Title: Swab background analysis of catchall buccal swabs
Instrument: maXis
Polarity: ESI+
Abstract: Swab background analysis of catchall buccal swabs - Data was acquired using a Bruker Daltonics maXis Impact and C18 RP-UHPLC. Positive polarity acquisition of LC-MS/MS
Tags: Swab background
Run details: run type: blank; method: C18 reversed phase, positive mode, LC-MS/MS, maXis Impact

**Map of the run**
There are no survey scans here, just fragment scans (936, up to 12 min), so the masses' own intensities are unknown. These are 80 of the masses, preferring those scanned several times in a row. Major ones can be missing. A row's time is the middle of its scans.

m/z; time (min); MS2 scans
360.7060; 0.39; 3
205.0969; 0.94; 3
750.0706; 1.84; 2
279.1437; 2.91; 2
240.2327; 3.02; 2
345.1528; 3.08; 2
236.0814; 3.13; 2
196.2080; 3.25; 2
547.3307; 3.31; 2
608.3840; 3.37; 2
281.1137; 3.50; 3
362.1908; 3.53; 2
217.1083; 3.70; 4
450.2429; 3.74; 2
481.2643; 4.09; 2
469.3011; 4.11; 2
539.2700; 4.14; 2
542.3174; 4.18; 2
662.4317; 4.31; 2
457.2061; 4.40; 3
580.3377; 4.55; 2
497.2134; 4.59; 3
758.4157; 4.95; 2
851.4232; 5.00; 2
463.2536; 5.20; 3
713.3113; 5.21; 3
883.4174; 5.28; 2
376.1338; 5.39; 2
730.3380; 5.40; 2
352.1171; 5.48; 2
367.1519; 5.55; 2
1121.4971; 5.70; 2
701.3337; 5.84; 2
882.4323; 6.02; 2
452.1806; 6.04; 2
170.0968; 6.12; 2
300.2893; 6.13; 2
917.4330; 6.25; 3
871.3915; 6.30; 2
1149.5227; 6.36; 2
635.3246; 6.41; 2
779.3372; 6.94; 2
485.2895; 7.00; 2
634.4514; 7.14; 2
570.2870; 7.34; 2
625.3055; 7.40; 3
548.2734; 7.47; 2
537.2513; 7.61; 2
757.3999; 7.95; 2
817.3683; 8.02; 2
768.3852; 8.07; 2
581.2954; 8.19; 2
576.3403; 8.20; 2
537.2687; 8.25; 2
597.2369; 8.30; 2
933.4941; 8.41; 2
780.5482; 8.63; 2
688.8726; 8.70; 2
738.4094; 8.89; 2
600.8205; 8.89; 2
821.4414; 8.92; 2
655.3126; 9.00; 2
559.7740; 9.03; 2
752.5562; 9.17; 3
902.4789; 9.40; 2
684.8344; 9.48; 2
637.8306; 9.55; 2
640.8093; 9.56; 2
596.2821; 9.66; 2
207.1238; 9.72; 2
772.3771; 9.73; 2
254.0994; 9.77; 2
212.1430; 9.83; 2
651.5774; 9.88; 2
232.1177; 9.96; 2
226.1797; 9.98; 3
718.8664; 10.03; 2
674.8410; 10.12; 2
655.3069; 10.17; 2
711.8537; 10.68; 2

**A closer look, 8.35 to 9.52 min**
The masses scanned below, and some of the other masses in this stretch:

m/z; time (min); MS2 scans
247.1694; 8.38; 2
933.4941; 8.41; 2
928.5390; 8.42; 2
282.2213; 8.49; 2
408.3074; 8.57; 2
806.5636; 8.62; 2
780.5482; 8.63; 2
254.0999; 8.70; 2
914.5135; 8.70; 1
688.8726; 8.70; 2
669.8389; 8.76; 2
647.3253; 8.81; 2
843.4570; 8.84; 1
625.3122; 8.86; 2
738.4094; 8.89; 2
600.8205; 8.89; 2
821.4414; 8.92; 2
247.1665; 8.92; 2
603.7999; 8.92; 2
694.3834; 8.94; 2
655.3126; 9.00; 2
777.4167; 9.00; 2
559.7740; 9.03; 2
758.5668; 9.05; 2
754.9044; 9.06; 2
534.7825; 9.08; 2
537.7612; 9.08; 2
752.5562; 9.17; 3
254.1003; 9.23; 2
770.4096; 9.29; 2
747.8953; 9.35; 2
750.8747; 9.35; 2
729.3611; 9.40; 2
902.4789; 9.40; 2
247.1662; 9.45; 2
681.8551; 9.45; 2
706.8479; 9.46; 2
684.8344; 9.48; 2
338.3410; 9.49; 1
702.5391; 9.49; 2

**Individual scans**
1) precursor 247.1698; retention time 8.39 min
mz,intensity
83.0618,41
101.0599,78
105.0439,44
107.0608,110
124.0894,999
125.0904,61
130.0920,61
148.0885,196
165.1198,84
Ion formula probably C16H23O2+. A better scan would help confirm this. (p = 0.79).
Peaks: 101.0599 C5H9O2+

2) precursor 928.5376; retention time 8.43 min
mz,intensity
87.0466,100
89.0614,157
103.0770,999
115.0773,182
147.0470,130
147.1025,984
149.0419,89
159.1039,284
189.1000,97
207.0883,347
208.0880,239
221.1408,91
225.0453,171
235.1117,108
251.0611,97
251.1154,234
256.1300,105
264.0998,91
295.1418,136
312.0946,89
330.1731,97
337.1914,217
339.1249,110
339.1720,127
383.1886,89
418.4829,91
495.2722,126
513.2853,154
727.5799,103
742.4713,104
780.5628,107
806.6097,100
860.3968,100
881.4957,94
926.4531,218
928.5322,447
Low-mass fragments fit 115.0773 C6H11O2+, 89.0614 C4H9O2+. Commonly read as 89.0614 (polyethylene glycol unit), though other structures fit.

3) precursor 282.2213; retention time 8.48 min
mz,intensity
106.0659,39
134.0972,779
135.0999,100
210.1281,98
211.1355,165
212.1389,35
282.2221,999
Tentatively N-phenyl-4-(2,4,4-trimethylpentan-2-yl)aniline, CC(C)(C)CC(C)(C)c1ccc(Nc2ccccc2)cc1 (C20H27N, [M+H]+). (p = 0.57). Class: Benzene and substituted derivatives.
Peaks: 106.0659 C7H8N+ | 134.0972 C9H12N+ | 210.1281 C15H16N+ | 282.2221 C20H28N+ precursor
Candidates for C20H27N [M+H]+, with the chance of each: N-phenyl-4-(2,4,4-trimethylpentan-2-yl)aniline, CC(C)(C)CC(C)(C)c1ccc(Nc2ccccc2)cc1: 0.57 | DBDPA, CC(C)(C)c1ccc(Nc2ccc(C(C)(C)C)cc2)cc1: 0.10 | 4-(2-methylheptan-2-yl)-N-phenylaniline, CCCCCC(C)(C)c1ccc(Nc2ccccc2)cc1: 0.06 | not listed: 0.27

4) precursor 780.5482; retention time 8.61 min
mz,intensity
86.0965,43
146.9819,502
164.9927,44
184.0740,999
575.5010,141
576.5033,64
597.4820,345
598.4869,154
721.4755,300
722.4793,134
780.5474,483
Ion formula probably C42H80NNaO8P+. (p = 0.62). Class: Glycerophospholipids.
Peaks: 86.0965 C5H12N+ | 146.9819 C2H5NaO4P+ | 164.9927 C2H7NaO5P+ | 721.4755 C39H71NaO8P+ | 780.5474 C42H80NNaO8P+ precursor

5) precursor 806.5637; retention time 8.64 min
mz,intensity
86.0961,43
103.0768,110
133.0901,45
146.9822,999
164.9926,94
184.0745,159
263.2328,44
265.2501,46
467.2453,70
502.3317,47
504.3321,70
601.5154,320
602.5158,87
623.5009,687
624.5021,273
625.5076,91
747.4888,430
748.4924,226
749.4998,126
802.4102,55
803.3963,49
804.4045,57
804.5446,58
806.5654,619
Ion formula probably C44H82NNaO8P+. (p = 0.74). Class: Glycerophospholipids.
Peaks: 86.0961 C5H12N+ | 103.0768 C5H11O2+ | 146.9822 C2H5NaO4P+ | 164.9926 C2H7NaO5P+ | 263.2328 C16H32NaO+ | 747.4888 C41H73NaO8P+ | 748.4924 C40H72NNaO8P+ | 806.5654 C44H82NNaO8P+ precursor

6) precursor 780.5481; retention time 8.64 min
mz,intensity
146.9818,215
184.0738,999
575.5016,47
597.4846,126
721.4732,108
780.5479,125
Ion formula probably C42H80NNaO8P+. (p = 0.62). Class: Glycerophospholipids.
Peaks: 146.9818 C2H5NaO4P+ | 721.4732 C39H71NaO8P+ | 780.5479 C42H80NNaO8P+ precursor

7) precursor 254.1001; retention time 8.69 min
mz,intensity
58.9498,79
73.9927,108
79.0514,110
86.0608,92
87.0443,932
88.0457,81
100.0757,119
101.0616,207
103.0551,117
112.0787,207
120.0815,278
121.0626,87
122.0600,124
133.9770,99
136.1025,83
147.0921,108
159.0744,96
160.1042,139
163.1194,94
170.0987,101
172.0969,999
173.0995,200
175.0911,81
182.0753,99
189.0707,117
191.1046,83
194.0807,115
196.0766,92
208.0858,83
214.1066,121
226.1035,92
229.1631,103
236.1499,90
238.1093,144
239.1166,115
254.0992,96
Mass differences fit C2H4O2 to 194.0807, C5H8O4 to 122.0600. Low-mass fragments fit 101.0616 C5H9O2+, 87.0443 C4H7O2+, 86.0608 C4H8NO+. Candidate ion formulas, none certain: C12H16NO5+ 0.17; C10H15F3NO3+ 0.10.

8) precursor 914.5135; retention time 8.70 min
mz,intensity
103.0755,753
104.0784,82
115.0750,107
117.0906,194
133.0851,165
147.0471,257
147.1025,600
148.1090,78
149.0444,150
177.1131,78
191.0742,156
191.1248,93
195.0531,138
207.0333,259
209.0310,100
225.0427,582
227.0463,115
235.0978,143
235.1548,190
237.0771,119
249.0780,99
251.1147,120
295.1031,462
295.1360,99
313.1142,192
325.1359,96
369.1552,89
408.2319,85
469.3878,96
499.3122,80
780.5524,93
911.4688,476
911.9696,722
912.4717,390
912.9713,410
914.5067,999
No annotation.

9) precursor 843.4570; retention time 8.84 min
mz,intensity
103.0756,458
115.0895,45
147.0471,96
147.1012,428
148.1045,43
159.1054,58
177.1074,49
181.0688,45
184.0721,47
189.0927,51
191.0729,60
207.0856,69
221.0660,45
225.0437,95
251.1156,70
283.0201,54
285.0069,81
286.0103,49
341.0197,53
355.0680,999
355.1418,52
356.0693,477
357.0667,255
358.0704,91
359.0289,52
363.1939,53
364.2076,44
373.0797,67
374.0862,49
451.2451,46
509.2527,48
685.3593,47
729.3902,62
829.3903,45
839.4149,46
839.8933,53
Reads as siloxane background ion. (p = 0.95)

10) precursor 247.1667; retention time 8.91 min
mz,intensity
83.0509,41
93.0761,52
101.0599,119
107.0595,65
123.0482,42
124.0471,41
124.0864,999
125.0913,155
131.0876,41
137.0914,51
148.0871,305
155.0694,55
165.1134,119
Ion formula probably C16H23O2+. A better scan would help confirm this. Some main peaks are unassigned, so the spectrum may be mixed.

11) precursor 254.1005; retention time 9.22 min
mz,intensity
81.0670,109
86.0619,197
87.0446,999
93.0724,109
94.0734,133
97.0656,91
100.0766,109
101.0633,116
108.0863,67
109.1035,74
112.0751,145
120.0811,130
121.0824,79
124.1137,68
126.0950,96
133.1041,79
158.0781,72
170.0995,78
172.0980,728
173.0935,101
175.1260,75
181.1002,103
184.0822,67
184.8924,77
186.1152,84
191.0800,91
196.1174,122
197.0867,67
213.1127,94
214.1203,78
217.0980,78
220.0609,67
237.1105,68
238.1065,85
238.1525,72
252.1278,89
Low-mass fragments fit 124.1137 C8H14N+, 87.0446 C4H7O2+, 86.0619 C4H8NO+.

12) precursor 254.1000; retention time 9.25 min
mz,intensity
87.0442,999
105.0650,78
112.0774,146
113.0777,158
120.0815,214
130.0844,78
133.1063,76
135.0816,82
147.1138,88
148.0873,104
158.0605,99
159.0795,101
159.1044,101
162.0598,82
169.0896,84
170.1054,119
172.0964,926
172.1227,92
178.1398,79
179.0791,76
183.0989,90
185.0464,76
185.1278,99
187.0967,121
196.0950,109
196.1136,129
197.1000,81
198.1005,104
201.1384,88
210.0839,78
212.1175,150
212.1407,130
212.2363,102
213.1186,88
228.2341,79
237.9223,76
Ion formula probably C10H17NNaO5+. (p = 0.58).
Peaks: 87.0442 C4H7O2+ | 112.0774 C6H10NO+ | 120.0815 C8H10N+ | 135.0816 C9H11O+ | 158.0605 C10H8NO+ | 159.0795 C9H12NaO+ | 183.0989 C8H16NaO3+ | 185.0464 C8H9O5+ | 187.0967 C9H15O4+

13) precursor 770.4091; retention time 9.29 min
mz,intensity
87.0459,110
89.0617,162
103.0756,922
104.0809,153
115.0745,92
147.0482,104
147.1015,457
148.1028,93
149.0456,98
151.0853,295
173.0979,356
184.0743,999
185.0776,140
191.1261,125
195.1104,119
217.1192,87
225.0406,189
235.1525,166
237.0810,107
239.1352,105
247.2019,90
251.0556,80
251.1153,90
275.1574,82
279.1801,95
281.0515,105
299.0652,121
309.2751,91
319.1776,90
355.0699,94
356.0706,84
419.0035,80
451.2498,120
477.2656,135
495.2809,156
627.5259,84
Low-mass fragments fit 89.0617 C4H9O2+, 87.0459 C4H7O2+. Commonly read as 89.0617 (polyethylene glycol unit), though other structures fit.

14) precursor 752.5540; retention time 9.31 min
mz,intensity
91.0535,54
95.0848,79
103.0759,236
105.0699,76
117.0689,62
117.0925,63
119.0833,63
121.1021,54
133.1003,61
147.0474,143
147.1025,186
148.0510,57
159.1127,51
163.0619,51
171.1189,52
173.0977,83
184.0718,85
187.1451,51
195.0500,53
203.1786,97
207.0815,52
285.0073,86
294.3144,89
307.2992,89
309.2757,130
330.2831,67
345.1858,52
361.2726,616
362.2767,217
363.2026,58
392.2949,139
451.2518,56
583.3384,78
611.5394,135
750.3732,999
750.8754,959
Ion formula probably C43H79NO7P+.

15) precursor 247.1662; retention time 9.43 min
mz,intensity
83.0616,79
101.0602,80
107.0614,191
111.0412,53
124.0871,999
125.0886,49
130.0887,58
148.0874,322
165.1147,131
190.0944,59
Ion formula probably C12H19N6+. (p = 0.74).
Peaks: 83.0616 C4H7N2+ | 107.0614 C6H7N2+ | 124.0871 C6H10N3+ | 148.0874 C8H10N3+ | 165.1147 C8H13N4+

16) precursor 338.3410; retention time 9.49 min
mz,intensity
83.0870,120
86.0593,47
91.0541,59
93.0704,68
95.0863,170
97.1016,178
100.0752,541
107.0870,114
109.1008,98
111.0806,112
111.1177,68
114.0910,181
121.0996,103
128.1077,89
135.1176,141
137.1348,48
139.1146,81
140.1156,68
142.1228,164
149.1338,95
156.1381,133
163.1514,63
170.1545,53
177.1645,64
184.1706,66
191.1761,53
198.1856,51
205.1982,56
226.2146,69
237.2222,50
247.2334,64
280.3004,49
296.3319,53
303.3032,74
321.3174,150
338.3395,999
Likely formula C22H43NO ([M+H]+, ion C22H44NO+). (p = 0.83). Class: Fatty Acyls.
Peaks: 83.0870 C6H11+ | 86.0593 C4H8NO+ | 91.0541 C7H7+ | 93.0704 C7H9+ | 95.0863 C7H11+ | 97.1016 C7H13+ | 100.0752 C5H10NO+ | 107.0870 C8H11+ | 109.1008 C8H13+ | 111.0806 C7H11O+ | 111.1177 C8H15+ | 114.0910 C6H12NO+ | 121.0996 C9H13+ | 128.1077 C7H14NO+ | 135.1176 C10H15+ | 142.1228 C8H16NO+ | 149.1338 C11H17+ | 156.1381 C9H18NO+ | 170.1545 C10H20NO+ | 177.1645 C13H21+ | 184.1706 C11H22NO+ | 198.1856 C12H24NO+ | 226.2146 C14H28NO+ | 237.2222 C16H29O+ | 280.3004 C19H38N+ | 296.3319 C20H42N+ | 303.3032 C22H39+ | 321.3174 C22H41O+ | 338.3395 C22H44NO+ precursor

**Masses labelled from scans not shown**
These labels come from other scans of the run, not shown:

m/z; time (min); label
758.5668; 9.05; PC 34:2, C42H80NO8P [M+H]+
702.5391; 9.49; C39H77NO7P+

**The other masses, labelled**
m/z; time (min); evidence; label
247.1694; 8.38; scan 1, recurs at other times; tentatively C16H23O2+ (perhaps background, or a peak's tail)
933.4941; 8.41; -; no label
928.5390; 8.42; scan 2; no label
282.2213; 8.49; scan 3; tentatively N-phenyl-4-(2,4,4-trimethylpentan-2-yl)aniline, C20H27N [M+H]+, usually a lab contaminant
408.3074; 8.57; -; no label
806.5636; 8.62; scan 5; tentatively C44H82NNaO8P+
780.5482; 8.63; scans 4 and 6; tentatively C42H80NNaO8P+
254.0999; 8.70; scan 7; no label
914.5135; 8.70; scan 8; no label
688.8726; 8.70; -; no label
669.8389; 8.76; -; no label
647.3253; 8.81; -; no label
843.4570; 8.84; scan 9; probably a siloxane background ion
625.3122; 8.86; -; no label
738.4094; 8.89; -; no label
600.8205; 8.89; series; probably an ethoxylated polymer, in a series with steps of C2H4O
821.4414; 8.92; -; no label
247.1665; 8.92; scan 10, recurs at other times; tentatively C16H23O2+ (the spectrum may be mixed) (perhaps background, or a peak's tail)
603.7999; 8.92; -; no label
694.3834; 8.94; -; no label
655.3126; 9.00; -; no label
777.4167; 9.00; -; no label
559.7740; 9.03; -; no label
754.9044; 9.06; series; probably an ethoxylated polymer, in a series with steps of C2H4O
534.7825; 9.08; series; probably an ethoxylated polymer, in a series with steps of C2H4O
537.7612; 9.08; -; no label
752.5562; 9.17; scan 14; tentatively C43H79NO7P+
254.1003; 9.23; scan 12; tentatively C10H17NNaO5+
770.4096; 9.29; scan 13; no label
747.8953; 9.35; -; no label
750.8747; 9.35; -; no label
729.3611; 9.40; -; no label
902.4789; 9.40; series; probably an ethoxylated polymer, in a series with steps of C2H4O
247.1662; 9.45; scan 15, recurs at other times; tentatively C12H19N6+ (perhaps background, or a peak's tail)
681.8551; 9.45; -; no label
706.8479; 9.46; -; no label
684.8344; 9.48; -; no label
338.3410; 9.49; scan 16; probably C22H43NO [M+H]+